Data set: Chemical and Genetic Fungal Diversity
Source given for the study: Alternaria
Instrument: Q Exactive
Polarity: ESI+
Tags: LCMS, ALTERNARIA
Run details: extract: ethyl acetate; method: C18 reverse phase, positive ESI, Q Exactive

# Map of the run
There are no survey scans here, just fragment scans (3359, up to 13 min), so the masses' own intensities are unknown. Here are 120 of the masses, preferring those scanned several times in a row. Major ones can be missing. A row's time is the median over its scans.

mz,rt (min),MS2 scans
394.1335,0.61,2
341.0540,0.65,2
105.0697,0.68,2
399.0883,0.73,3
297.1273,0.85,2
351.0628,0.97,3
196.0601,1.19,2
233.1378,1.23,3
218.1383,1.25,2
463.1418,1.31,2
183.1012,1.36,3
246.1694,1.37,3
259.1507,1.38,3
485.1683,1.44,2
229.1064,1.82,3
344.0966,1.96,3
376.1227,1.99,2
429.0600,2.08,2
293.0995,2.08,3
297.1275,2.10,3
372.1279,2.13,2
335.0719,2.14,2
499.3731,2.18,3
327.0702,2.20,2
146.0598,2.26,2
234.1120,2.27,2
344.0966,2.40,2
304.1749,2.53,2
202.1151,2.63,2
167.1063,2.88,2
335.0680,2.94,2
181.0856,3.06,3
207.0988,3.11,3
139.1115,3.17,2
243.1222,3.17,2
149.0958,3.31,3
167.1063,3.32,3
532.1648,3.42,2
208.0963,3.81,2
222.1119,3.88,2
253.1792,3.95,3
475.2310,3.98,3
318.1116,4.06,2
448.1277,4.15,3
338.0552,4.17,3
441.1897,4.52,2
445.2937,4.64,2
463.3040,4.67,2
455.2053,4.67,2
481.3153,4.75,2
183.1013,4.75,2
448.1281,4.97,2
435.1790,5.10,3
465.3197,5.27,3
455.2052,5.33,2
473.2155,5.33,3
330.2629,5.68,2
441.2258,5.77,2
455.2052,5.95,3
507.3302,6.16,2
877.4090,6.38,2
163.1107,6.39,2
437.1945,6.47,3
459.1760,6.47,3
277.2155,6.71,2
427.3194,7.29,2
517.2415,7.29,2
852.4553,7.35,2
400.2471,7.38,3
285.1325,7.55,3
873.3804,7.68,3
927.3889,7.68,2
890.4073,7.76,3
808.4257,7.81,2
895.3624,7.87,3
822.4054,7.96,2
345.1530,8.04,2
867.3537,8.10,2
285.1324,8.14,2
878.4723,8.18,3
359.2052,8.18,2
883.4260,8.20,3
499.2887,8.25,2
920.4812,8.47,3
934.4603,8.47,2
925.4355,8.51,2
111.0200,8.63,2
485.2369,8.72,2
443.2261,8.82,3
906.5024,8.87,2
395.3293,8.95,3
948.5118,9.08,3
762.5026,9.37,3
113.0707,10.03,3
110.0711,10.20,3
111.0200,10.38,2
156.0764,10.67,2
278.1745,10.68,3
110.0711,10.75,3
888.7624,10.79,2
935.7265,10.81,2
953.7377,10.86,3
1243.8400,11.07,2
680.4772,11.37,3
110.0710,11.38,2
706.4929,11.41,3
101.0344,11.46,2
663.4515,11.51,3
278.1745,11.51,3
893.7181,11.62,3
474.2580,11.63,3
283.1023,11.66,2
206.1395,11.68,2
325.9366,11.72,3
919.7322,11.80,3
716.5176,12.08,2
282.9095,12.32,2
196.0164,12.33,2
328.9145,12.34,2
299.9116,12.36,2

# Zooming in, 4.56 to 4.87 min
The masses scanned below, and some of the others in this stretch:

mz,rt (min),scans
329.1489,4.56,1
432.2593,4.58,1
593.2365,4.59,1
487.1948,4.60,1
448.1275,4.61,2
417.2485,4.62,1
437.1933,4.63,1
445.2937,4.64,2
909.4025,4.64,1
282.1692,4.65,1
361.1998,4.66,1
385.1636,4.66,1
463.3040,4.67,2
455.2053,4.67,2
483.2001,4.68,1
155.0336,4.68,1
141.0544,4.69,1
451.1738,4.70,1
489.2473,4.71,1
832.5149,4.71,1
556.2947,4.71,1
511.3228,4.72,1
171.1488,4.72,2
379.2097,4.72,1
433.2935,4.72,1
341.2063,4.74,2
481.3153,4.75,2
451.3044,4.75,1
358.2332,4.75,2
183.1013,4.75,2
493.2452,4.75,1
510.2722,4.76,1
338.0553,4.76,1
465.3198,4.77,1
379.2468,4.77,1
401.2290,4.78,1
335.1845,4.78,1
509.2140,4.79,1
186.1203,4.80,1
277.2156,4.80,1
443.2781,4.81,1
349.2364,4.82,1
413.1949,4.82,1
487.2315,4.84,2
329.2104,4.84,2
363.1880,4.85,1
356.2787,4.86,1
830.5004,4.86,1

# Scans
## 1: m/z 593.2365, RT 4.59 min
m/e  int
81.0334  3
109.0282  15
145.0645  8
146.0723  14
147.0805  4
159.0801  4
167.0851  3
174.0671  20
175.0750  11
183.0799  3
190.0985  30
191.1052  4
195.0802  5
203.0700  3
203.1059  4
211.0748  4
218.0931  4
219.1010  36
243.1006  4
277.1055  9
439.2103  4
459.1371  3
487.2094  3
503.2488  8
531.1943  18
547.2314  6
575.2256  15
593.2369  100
C33H37O10+ fits the precursor's mass; [M+H]+ of C33H36O10. Structure not assigned.
Assigned peaks: m/z 81.0334 C5H5O+ | m/z 109.0282 C6H5O2+ | m/z 145.0645 C10H9O+ | m/z 146.0723 C10H10O+• | m/z 147.0805 C10H11O+ | m/z 159.0801 C11H11O+ | m/z 167.0851 C13H11+ | m/z 174.0671 C11H10O2+• | m/z 175.0750 C11H11O2+ | m/z 183.0799 C13H11O+ | m/z 190.0985 C12H14O2+• | m/z 195.0802 C14H11O+ | m/z 203.0700 C12H11O3+ | m/z 203.1059 C13H15O2+ | m/z 211.0748 C14H11O2+ | m/z 218.0931 C13H14O3+• | m/z 219.1010 C13H15O3+ | m/z 243.1006 C15H15O3+ | m/z 277.1055 C15H17O5+ | m/z 439.2103 C26H31O6+ (C7H6O4 lost) | m/z 487.2094 C30H31O6+ (C3H6O4 lost) | m/z 547.2314 C32H35O8+ (CH2O2 lost) | m/z 575.2256 C33H35O9+ (H2O lost) | m/z 593.2369 precursor

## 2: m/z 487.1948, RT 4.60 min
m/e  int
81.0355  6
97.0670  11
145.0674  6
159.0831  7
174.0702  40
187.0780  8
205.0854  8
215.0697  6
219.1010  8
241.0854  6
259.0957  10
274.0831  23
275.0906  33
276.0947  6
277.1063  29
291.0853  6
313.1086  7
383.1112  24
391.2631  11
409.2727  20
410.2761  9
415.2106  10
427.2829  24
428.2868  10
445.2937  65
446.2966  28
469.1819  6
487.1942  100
Ion formula C26H31O9+; adduct and structure open. A better scan would help confirm this.

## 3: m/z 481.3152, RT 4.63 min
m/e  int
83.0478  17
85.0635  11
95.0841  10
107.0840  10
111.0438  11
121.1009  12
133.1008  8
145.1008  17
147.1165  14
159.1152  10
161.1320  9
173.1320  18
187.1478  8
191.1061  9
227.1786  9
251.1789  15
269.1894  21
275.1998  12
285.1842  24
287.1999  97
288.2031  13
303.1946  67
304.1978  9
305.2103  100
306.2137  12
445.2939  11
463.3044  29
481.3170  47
Ion C27H45O7+, likely [M+H]+ of C27H44O7; structure open.
Assigned peaks: m/z 111.0438 C6H7O2+ | m/z 121.1009 C9H13+ | m/z 133.1008 C10H13+ | m/z 145.1008 C11H13+ | m/z 147.1165 C11H15+ | m/z 161.1320 C12H17+ | m/z 173.1320 C13H17+ | m/z 187.1478 C14H19+ | m/z 191.1061 C12H15O2+ | m/z 227.1786 C17H23+ | m/z 251.1789 C19H23+ | m/z 275.1998 C18H27O2+ | m/z 287.1999 C19H27O2+ (C8H18O5 lost) | m/z 303.1946 C19H27O3+ (C8H18O4 lost) | m/z 305.2103 C19H29O3+ (C8H16O4 lost) | m/z 445.2939 C27H41O5+ (2 H2O lost) | m/z 463.3044 C27H43O6+ (H2O lost) | m/z 481.3170 precursor

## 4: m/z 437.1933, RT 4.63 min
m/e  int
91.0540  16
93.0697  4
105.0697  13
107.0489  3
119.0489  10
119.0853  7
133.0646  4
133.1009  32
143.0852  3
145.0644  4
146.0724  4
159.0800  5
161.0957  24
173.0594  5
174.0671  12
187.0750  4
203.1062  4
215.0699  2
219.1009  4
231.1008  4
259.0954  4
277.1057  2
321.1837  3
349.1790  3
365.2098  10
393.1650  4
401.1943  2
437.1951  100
Small ions: 143.0852 C11H11+, 133.1009 C10H13+, 119.0853 C9H11+, 107.0489 C7H7O+, 105.0697 C8H9+, 93.0697 C7H9+, 91.0540 C7H7+. Candidate ion formulas, none certain: C26H29O6+ 0.21. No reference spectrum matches.

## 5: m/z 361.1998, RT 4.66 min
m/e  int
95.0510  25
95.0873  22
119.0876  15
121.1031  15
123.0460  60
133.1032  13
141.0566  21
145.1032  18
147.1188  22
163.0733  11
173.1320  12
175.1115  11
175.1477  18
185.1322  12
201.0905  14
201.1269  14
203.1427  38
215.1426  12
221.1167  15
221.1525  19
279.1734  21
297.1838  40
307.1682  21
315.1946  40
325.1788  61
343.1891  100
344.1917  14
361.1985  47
Ion C21H29O5+, likely [M+H]+ of C21H28O5; structure open.
Assigned peaks: m/z 173.1320 C13H17+ (C8H12O5 lost) | m/z 175.1115 C12H15O+ (C9H14O4 lost) | m/z 175.1477 C13H19+ (C8H10O5 lost) | m/z 185.1322 C14H17+ (C7H12O5 lost) | m/z 201.0905 C13H13O2+ (C8H16O3 lost) | m/z 201.1269 C14H17O+ (C7H12O4 lost) | m/z 203.1427 C14H19O+ (C7H10O4 lost) | m/z 215.1426 C15H19O+ (C6H10O4 lost) | m/z 221.1167 C13H17O3+ (C8H12O2 lost) | m/z 221.1525 C14H21O2+ (C7H8O3 lost) | m/z 279.1734 C20H23O+ | m/z 297.1838 C20H25O2+ (CH2O2 + H2O lost) | m/z 307.1682 C21H23O2+ (3 H2O lost) | m/z 315.1946 C20H27O3+ (CH2O2 lost) | m/z 325.1788 C21H25O3+ (2 H2O lost) | m/z 343.1891 C21H27O4+ (H2O lost) | m/z 361.1985 precursor

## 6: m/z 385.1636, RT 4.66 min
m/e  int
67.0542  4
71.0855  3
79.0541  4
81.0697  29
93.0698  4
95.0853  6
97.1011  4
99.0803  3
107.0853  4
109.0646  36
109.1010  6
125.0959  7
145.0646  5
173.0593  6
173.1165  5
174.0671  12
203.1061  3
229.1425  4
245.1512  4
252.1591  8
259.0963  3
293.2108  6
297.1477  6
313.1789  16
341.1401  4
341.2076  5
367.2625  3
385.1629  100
Ion C22H25O6+, likely [M+H]+ of C22H24O6; structure open.
Assigned peaks: m/z 67.0542 C5H7+ | m/z 71.0855 C5H11+ | m/z 79.0541 C6H7+ | m/z 81.0697 C6H9+ | m/z 93.0698 C7H9+ | m/z 95.0853 C7H11+ | m/z 97.1011 C7H13+ | m/z 99.0803 C6H11O+ | m/z 107.0853 C8H11+ | m/z 109.0646 C7H9O+ | m/z 109.1010 C8H13+ | m/z 125.0959 C8H13O+ | m/z 145.0646 C10H9O+ | m/z 173.0593 C11H9O2+ | m/z 173.1165 C9H17O3+ | m/z 174.0671 C11H10O2+• | m/z 203.1061 C13H15O2+ (C9H10O4 lost) | m/z 259.0963 C15H15O4+ (C7H10O2 lost) | m/z 297.1477 C19H21O3+ (C3H4O3 lost) | m/z 313.1789 C20H25O3+ (C2O3 lost) | m/z 385.1629 precursor

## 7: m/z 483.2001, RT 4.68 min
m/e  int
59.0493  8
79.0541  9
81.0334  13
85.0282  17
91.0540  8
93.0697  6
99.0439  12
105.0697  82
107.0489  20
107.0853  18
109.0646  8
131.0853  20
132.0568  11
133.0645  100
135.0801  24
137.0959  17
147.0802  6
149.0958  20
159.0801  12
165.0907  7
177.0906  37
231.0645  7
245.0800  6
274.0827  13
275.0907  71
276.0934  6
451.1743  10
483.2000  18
Ion formula C27H31O8+; adduct and structure open.
Assigned peaks: m/z 59.0493 C3H7O+ | m/z 79.0541 C6H7+ | m/z 81.0334 C5H5O+ | m/z 85.0282 C4H5O2+ | m/z 91.0540 C7H7+ | m/z 93.0697 C7H9+ | m/z 99.0439 C5H7O2+ | m/z 105.0697 C8H9+ | m/z 107.0489 C7H7O+ | m/z 107.0853 C8H11+ | m/z 109.0646 C7H9O+ | m/z 131.0853 C10H11+ | m/z 132.0568 C9H8O+• | m/z 133.0645 C9H9O+ | m/z 135.0801 C9H11O+ | m/z 137.0959 C9H13O+ | m/z 147.0802 C10H11O+ | m/z 149.0958 C10H13O+ | m/z 159.0801 C11H11O+ | m/z 165.0907 C10H13O2+ | m/z 177.0906 C11H13O2+ | m/z 231.0645 C13H11O4+ | m/z 245.0800 C14H13O4+ | m/z 274.0827 C15H14O5+• | m/z 275.0907 C15H15O5+ | m/z 451.1743 C26H27O7+ (CH4O lost) | m/z 483.2000 precursor

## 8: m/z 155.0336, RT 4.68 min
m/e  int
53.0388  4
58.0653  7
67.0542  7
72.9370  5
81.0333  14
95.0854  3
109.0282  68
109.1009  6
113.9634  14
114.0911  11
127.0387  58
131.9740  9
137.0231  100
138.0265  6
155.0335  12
Ion C7H7O4+, likely [M+H]+ of C7H6O4; structure open.
Assigned peaks: m/z 67.0542 C5H7+ (C2O4 lost) | m/z 81.0333 C5H5O+ (C2H2O3 lost) | m/z 109.0282 C6H5O2+ (CH2O2 lost) | m/z 127.0387 C6H7O3+ (CO lost) | m/z 137.0231 C7H5O3+ (H2O lost) | m/z 155.0335 precursor

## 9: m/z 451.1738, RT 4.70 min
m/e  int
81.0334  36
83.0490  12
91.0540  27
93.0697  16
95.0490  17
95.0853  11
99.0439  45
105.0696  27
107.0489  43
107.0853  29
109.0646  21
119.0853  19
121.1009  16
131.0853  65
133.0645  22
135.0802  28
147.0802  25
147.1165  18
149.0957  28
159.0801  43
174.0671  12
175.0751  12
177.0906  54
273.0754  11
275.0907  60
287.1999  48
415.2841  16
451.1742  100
Candidate ion formulas, none certain: C26H27O7+ 0.88. Under C26H27O7+: assigned product ions: 275.0907 C15H15O5+, 273.0754 C15H13O5+, 177.0906 C11H13O2+, 175.0751 C11H11O2+, 159.0801 C11H11O+, 149.0957 C10H13O+, 147.1165 C11H15+, 147.0802 C10H11O+, 135.0802 C9H11O+, 133.0645 C9H9O+, 131.0853 C10H11+, 121.1009 C9H13+, 119.0853 C9H11+, 109.0646 C7H9O+, 107.0853 C8H11+, 107.0489 C7H7O+, 105.0696 C8H9+, 99.0439 C5H7O2+, 95.0853 C7H11+, 95.0490 C6H7O+, 93.0697 C7H9+, 91.0540 C7H7+, 83.0490 C5H7O+, 81.0334 C5H5O+. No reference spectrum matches.

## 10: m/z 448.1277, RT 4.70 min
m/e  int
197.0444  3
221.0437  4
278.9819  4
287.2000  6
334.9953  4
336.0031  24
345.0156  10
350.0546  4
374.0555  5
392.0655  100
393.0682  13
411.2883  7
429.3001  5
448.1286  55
Likely metal adduct ion.

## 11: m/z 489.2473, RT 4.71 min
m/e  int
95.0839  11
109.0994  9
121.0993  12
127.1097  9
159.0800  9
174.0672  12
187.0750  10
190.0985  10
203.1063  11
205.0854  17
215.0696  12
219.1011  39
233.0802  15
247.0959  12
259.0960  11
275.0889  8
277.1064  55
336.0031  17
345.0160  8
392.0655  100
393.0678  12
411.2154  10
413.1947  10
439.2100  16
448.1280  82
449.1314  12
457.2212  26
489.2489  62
Best ion formula, uncertain: C27H37O8+. Another ion of the same compound would help confirm this.

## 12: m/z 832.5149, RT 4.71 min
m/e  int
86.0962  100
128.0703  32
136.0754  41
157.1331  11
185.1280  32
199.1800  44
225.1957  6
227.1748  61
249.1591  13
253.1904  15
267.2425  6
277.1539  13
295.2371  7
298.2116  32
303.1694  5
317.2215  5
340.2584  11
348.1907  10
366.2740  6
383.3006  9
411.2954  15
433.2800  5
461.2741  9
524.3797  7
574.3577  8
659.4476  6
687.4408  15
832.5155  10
Best ion formula, uncertain: C42H70N7O10+.
Assigned peaks: m/z 86.0962 C5H12N+ | m/z 128.0703 C6H10NO2+ | m/z 136.0754 C8H10NO+ | m/z 157.1331 C8H17N2O+ | m/z 185.1280 C9H17N2O2+ | m/z 199.1800 C11H23N2O+ | m/z 225.1957 C13H25N2O+ | m/z 227.1748 C12H23N2O2+ | m/z 249.1591 C14H21N2O2+ | m/z 253.1904 C14H25N2O2+ | m/z 267.2425 C16H31N2O+ | m/z 277.1539 C15H21N2O3+ | m/z 295.2371 C17H31N2O2+ | m/z 298.2116 C15H28N3O3+ | m/z 303.1694 C17H23N2O3+ | m/z 317.2215 C19H29N2O2+ | m/z 340.2584 C18H34N3O3+ | m/z 348.1907 C18H26N3O4+ | m/z 366.2740 C20H36N3O3+ | m/z 383.3006 C20H39N4O3+ | m/z 687.4408 C36H59N6O7+ (C6H11NO3 lost) | m/z 832.5155 precursor

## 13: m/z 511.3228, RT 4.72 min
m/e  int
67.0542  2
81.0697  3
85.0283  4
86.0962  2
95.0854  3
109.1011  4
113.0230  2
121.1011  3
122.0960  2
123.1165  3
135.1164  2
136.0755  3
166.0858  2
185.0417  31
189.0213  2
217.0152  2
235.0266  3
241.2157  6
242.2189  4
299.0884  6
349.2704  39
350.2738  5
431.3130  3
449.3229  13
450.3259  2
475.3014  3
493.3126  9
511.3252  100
Ion C26H48NaO8+, likely [M+Na]+ of C26H48O8; structure open.
Assigned peaks: m/z 67.0542 C5H7+ | m/z 81.0697 C6H9+ | m/z 85.0283 C4H5O2+ | m/z 95.0854 C7H11+ | m/z 109.1011 C8H13+ | m/z 113.0230 C5H5O3+ | m/z 121.1011 C9H13+ | m/z 123.1165 C9H15+ | m/z 135.1164 C10H15+ | m/z 185.0417 C6H10NaO5+ | m/z 241.2157 C15H29O2+ | m/z 349.2704 C20H38NaO3+ (C6H10O5 lost) | m/z 431.3130 C25H44NaO4+ (CH4O4 lost) | m/z 449.3229 C25H46NaO5+ (CH2O3 lost) | m/z 493.3126 C26H46NaO7+ (H2O lost) | m/z 511.3252 precursor

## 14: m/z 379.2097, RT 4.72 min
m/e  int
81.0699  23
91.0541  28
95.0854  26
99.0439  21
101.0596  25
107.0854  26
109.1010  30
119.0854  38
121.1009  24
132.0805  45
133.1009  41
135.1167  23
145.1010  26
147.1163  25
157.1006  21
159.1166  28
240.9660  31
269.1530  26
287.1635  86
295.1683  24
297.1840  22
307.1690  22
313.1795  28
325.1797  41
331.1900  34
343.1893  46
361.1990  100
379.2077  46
Ion formula C21H31O6+; adduct and structure open. A better scan would help confirm this.
Assigned peaks: m/z 81.0699 C6H9+ | m/z 91.0541 C7H7+ | m/z 95.0854 C7H11+ | m/z 99.0439 C5H7O2+ | m/z 101.0596 C5H9O2+ | m/z 107.0854 C8H11+ | m/z 109.1010 C8H13+ | m/z 119.0854 C9H11+ | m/z 121.1009 C9H13+ | m/z 133.1009 C10H13+ | m/z 135.1167 C10H15+ | m/z 145.1010 C11H13+ | m/z 147.1163 C11H15+ | m/z 157.1006 C12H13+ | m/z 159.1166 C12H15+ | m/z 269.1530 C18H21O2+ | m/z 287.1635 C18H23O3+ (C3H8O3 lost) | m/z 295.1683 C20H23O2+ | m/z 297.1840 C20H25O2+ | m/z 307.1690 C21H23O2+ | m/z 313.1795 C20H25O3+ | m/z 325.1797 C21H25O3+ (3 H2O lost) | m/z 331.1900 C20H27O4+ (CH4O2 lost) | m/z 343.1893 C21H27O4+ (2 H2O lost) | m/z 361.1990 C21H29O5+ (H2O lost) | m/z 379.2077 precursor

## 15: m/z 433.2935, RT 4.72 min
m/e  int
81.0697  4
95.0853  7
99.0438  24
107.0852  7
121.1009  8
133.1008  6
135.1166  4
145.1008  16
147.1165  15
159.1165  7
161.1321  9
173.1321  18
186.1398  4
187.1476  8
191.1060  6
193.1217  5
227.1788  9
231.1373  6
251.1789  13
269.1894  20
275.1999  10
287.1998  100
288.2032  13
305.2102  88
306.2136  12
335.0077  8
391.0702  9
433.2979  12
Ion formula C26H41O5+; adduct and structure open.
Assigned peaks: m/z 81.0697 C6H9+ | m/z 95.0853 C7H11+ | m/z 99.0438 C5H7O2+ | m/z 107.0852 C8H11+ | m/z 121.1009 C9H13+ | m/z 133.1008 C10H13+ | m/z 135.1166 C10H15+ | m/z 145.1008 C11H13+ | m/z 147.1165 C11H15+ | m/z 159.1165 C12H15+ | m/z 161.1321 C12H17+ | m/z 173.1321 C13H17+ | m/z 187.1476 C14H19+ | m/z 191.1060 C12H15O2+ | m/z 193.1217 C12H17O2+ | m/z 227.1788 C17H23+ | m/z 231.1373 C15H19O2+ | m/z 269.1894 C19H25O+ (C7H16O4 lost) | m/z 275.1999 C18H27O2+ (C8H14O3 lost) | m/z 287.1998 C19H27O2+ (C7H14O3 lost) | m/z 305.2102 C19H29O3+ (C7H12O2 lost) | m/z 433.2979 precursor

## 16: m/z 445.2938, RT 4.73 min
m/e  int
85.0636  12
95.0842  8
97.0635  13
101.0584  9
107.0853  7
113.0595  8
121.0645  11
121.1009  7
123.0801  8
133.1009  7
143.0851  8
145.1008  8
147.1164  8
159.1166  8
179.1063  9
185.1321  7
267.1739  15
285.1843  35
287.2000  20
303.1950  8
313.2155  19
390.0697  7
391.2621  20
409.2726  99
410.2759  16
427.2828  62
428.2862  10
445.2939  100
Ion C27H41O5+, likely [M+H]+ of C27H40O5; structure open.
Assigned peaks: m/z 107.0853 C8H11+ | m/z 113.0595 C6H9O2+ | m/z 121.0645 C8H9O+ | m/z 121.1009 C9H13+ | m/z 123.0801 C8H11O+ | m/z 133.1009 C10H13+ | m/z 143.0851 C11H11+ | m/z 145.1008 C11H13+ | m/z 147.1164 C11H15+ | m/z 159.1166 C12H15+ | m/z 179.1063 C11H15O2+ | m/z 185.1321 C14H17+ | m/z 267.1739 C19H23O+ (C8H18O4 lost) | m/z 285.1843 C19H25O2+ (C8H16O3 lost) | m/z 287.2000 C19H27O2+ (C8H14O3 lost) | m/z 303.1950 C19H27O3+ (C8H14O2 lost) | m/z 313.2155 C21H29O2+ (C6H12O3 lost) | m/z 391.2621 C27H35O2+ (3 H2O lost) | m/z 409.2726 C27H37O3+ (2 H2O lost) | m/z 427.2828 C27H39O4+ (H2O lost) | m/z 445.2939 precursor

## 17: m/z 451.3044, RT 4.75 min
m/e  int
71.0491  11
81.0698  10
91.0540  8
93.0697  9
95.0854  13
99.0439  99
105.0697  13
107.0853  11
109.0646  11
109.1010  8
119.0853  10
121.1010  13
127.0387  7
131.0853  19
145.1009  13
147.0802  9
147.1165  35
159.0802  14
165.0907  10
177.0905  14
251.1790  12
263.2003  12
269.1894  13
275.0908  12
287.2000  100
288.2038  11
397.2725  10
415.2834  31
Best ion formula, uncertain: C26H43O6+.
Assigned peaks: m/z 71.0491 C4H7O+ | m/z 81.0698 C6H9+ | m/z 91.0540 C7H7+ | m/z 93.0697 C7H9+ | m/z 95.0854 C7H11+ | m/z 99.0439 C5H7O2+ | m/z 105.0697 C8H9+ | m/z 107.0853 C8H11+ | m/z 109.0646 C7H9O+ | m/z 109.1010 C8H13+ | m/z 119.0853 C9H11+ | m/z 121.1010 C9H13+ | m/z 127.0387 C6H7O3+ | m/z 131.0853 C10H11+ | m/z 145.1009 C11H13+ | m/z 147.0802 C10H11O+ | m/z 147.1165 C11H15+ | m/z 159.0802 C11H11O+ | m/z 165.0907 C10H13O2+ | m/z 177.0905 C11H13O2+ | m/z 263.2003 C17H27O2+ (C9H16O4 lost) | m/z 287.2000 C19H27O2+ (C7H16O4 lost) | m/z 397.2725 C26H37O3+ (3 H2O lost) | m/z 415.2834 C26H39O4+ (2 H2O lost)

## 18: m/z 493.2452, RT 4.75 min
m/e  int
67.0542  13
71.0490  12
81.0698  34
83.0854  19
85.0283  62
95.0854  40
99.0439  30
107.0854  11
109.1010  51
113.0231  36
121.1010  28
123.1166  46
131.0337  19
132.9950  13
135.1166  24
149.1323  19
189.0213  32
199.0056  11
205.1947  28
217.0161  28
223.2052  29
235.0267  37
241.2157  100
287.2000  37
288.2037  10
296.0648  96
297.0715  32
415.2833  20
Small ions: 149.1323 C11H17+, 135.1166 C10H15+, 131.0337 C5H7O4+, 123.1166 C9H15+, 121.1010 C9H13+, 113.0231 C5H5O3+, 109.1010 C8H13+, 107.0854 C8H11+, 99.0439 C5H7O2+, 95.0854 C7H11+, 85.0283 C4H5O2+, 83.0854 C6H11+, 81.0698 C6H9+, 71.0490 C4H7O+, 67.0542 C5H7+. No confident formula. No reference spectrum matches.

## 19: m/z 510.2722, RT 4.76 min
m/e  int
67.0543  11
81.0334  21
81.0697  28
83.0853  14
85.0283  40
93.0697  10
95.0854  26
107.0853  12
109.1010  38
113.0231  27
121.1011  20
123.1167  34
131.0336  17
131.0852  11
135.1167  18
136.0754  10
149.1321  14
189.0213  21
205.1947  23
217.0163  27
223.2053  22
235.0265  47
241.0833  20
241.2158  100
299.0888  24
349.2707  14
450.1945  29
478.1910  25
Small ions: 149.1321 C11H17+, 136.0754 C8H10NO+, 135.1167 C10H15+, 131.0852 C10H11+, 131.0336 C5H7O4+, 123.1167 C9H15+, 121.1011 C9H13+, 113.0231 C5H5O3+, 109.1010 C8H13+, 107.0853 C8H11+, 95.0854 C7H11+, 93.0697 C7H9+, 85.0283 C4H5O2+, 83.0853 C6H11+, 81.0697 C6H9+, 81.0334 C5H5O+, 67.0543 C5H7+. No confident formula. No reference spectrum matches.

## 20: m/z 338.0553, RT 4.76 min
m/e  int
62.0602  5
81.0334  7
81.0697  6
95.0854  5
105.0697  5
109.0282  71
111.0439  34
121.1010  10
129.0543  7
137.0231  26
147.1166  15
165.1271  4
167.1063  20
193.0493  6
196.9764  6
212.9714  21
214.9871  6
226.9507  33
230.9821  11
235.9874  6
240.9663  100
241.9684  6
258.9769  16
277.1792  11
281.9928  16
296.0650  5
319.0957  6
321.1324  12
Likely inorganic or metal-containing ion. A better scan would help confirm this.

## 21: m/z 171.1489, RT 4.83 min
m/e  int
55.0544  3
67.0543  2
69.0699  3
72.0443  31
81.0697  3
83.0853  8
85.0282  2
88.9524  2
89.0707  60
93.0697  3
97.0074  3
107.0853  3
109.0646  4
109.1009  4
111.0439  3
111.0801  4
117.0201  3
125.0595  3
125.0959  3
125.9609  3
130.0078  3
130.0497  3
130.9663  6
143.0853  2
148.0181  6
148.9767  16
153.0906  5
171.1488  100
Tentatively 3-Cyclohexyl-1,1-dimethylurea, CN(C)C(=O)NC1CCCCC1 (C9H18N2O, [M+H]+).
Structure candidates for C9H18N2O [M+H]+, most likely first: 3-Cyclohexyl-1,1-dimethylurea, CN(C)C(=O)NC1CCCCC1, p=0.52 | something else, p=0.48
Assigned peaks: m/z 55.0544 C4H7+ (C5H12N2O lost) | m/z 69.0699 C5H9+ (C4H10N2O lost) | m/z 72.0443 C3H6NO+ (C6H13N lost) | m/z 81.0697 C6H9+ (C3H10N2O lost) | m/z 83.0853 C6H11+ (C3H8N2O lost) | m/z 89.0707 C3H9N2O+ (C6H10 lost) | m/z 93.0697 C7H9+ | m/z 107.0853 C8H11+ | m/z 109.1009 C8H13+ (CH6N2O lost) | m/z 111.0801 C7H11O+ (C2H8N2 lost) | m/z 125.0959 C8H13O+ (CH6N2 lost) | m/z 171.1488 precursor

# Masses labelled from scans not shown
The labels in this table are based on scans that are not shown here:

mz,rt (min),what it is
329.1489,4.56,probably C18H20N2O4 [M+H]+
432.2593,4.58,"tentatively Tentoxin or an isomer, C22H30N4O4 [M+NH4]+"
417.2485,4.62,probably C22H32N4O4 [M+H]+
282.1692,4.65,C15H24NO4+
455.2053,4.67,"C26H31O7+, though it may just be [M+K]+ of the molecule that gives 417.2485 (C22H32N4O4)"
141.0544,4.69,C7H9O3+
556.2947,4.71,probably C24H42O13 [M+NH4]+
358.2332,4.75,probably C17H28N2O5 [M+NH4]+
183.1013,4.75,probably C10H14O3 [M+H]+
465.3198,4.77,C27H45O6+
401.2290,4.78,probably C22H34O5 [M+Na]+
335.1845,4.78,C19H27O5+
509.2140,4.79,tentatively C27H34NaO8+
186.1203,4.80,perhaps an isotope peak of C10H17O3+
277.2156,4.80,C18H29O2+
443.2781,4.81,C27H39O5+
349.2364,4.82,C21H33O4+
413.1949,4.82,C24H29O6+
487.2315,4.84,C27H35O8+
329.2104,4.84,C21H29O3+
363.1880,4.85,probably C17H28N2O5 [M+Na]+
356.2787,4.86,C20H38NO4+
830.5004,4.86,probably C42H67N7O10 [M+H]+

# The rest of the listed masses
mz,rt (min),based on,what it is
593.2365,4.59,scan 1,probably C33H36O10 [M+H]+
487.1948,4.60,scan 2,probably C26H31O9+
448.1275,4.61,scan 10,probably a metal adduct ion
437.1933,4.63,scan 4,unassigned
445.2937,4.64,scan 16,probably C27H40O5 [M+H]+
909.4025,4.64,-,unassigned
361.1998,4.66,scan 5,probably C21H28O5 [M+H]+
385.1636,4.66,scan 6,probably C22H24O6 [M+H]+
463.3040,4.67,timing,probably [M+H-H2O]+ of the molecule that gives 481.3153 (C27H44O7)
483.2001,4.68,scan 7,C27H31O8+
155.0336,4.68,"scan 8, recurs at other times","probably C7H6O4 [M+H]+ (perhaps background, or a peak's tail)"
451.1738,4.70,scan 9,unassigned
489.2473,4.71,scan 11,tentatively C27H37O8+
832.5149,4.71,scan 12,tentatively C42H70N7O10+
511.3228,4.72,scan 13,probably C26H48O8 [M+Na]+
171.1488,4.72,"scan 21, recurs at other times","tentatively 3-Cyclohexyl-1,1-dimethylurea, C9H18N2O [M+H]+ (perhaps background, or a peak's tail)"
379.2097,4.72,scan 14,probably C21H31O6+
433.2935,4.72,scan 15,C26H41O5+
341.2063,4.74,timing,probably [M+H]+ of the molecule that gives 358.2332 (C17H28N2O5)
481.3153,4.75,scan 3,probably C27H44O7 [M+H]+
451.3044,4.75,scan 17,tentatively C26H43O6+
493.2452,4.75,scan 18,unassigned
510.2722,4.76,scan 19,unassigned
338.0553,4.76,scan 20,probably an inorganic or metal-containing ion
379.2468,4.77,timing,probably [M+H]+ of the molecule that gives 401.2290 (C22H34O5)

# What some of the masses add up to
- At 4.75 min, 2 masses probably come from one molecule, C27H44O7: 481.3153 [M+H]+ and 463.3040 [M+H-H2O]+.
- At 4.75 min, 2 masses probably come from one molecule, C17H28N2O5: 358.2332 [M+NH4]+ and 341.2063 [M+H]+.
- At 4.78 min, 2 masses probably come from one molecule, C22H34O5: 401.2290 [M+Na]+ and 379.2468 [M+H]+.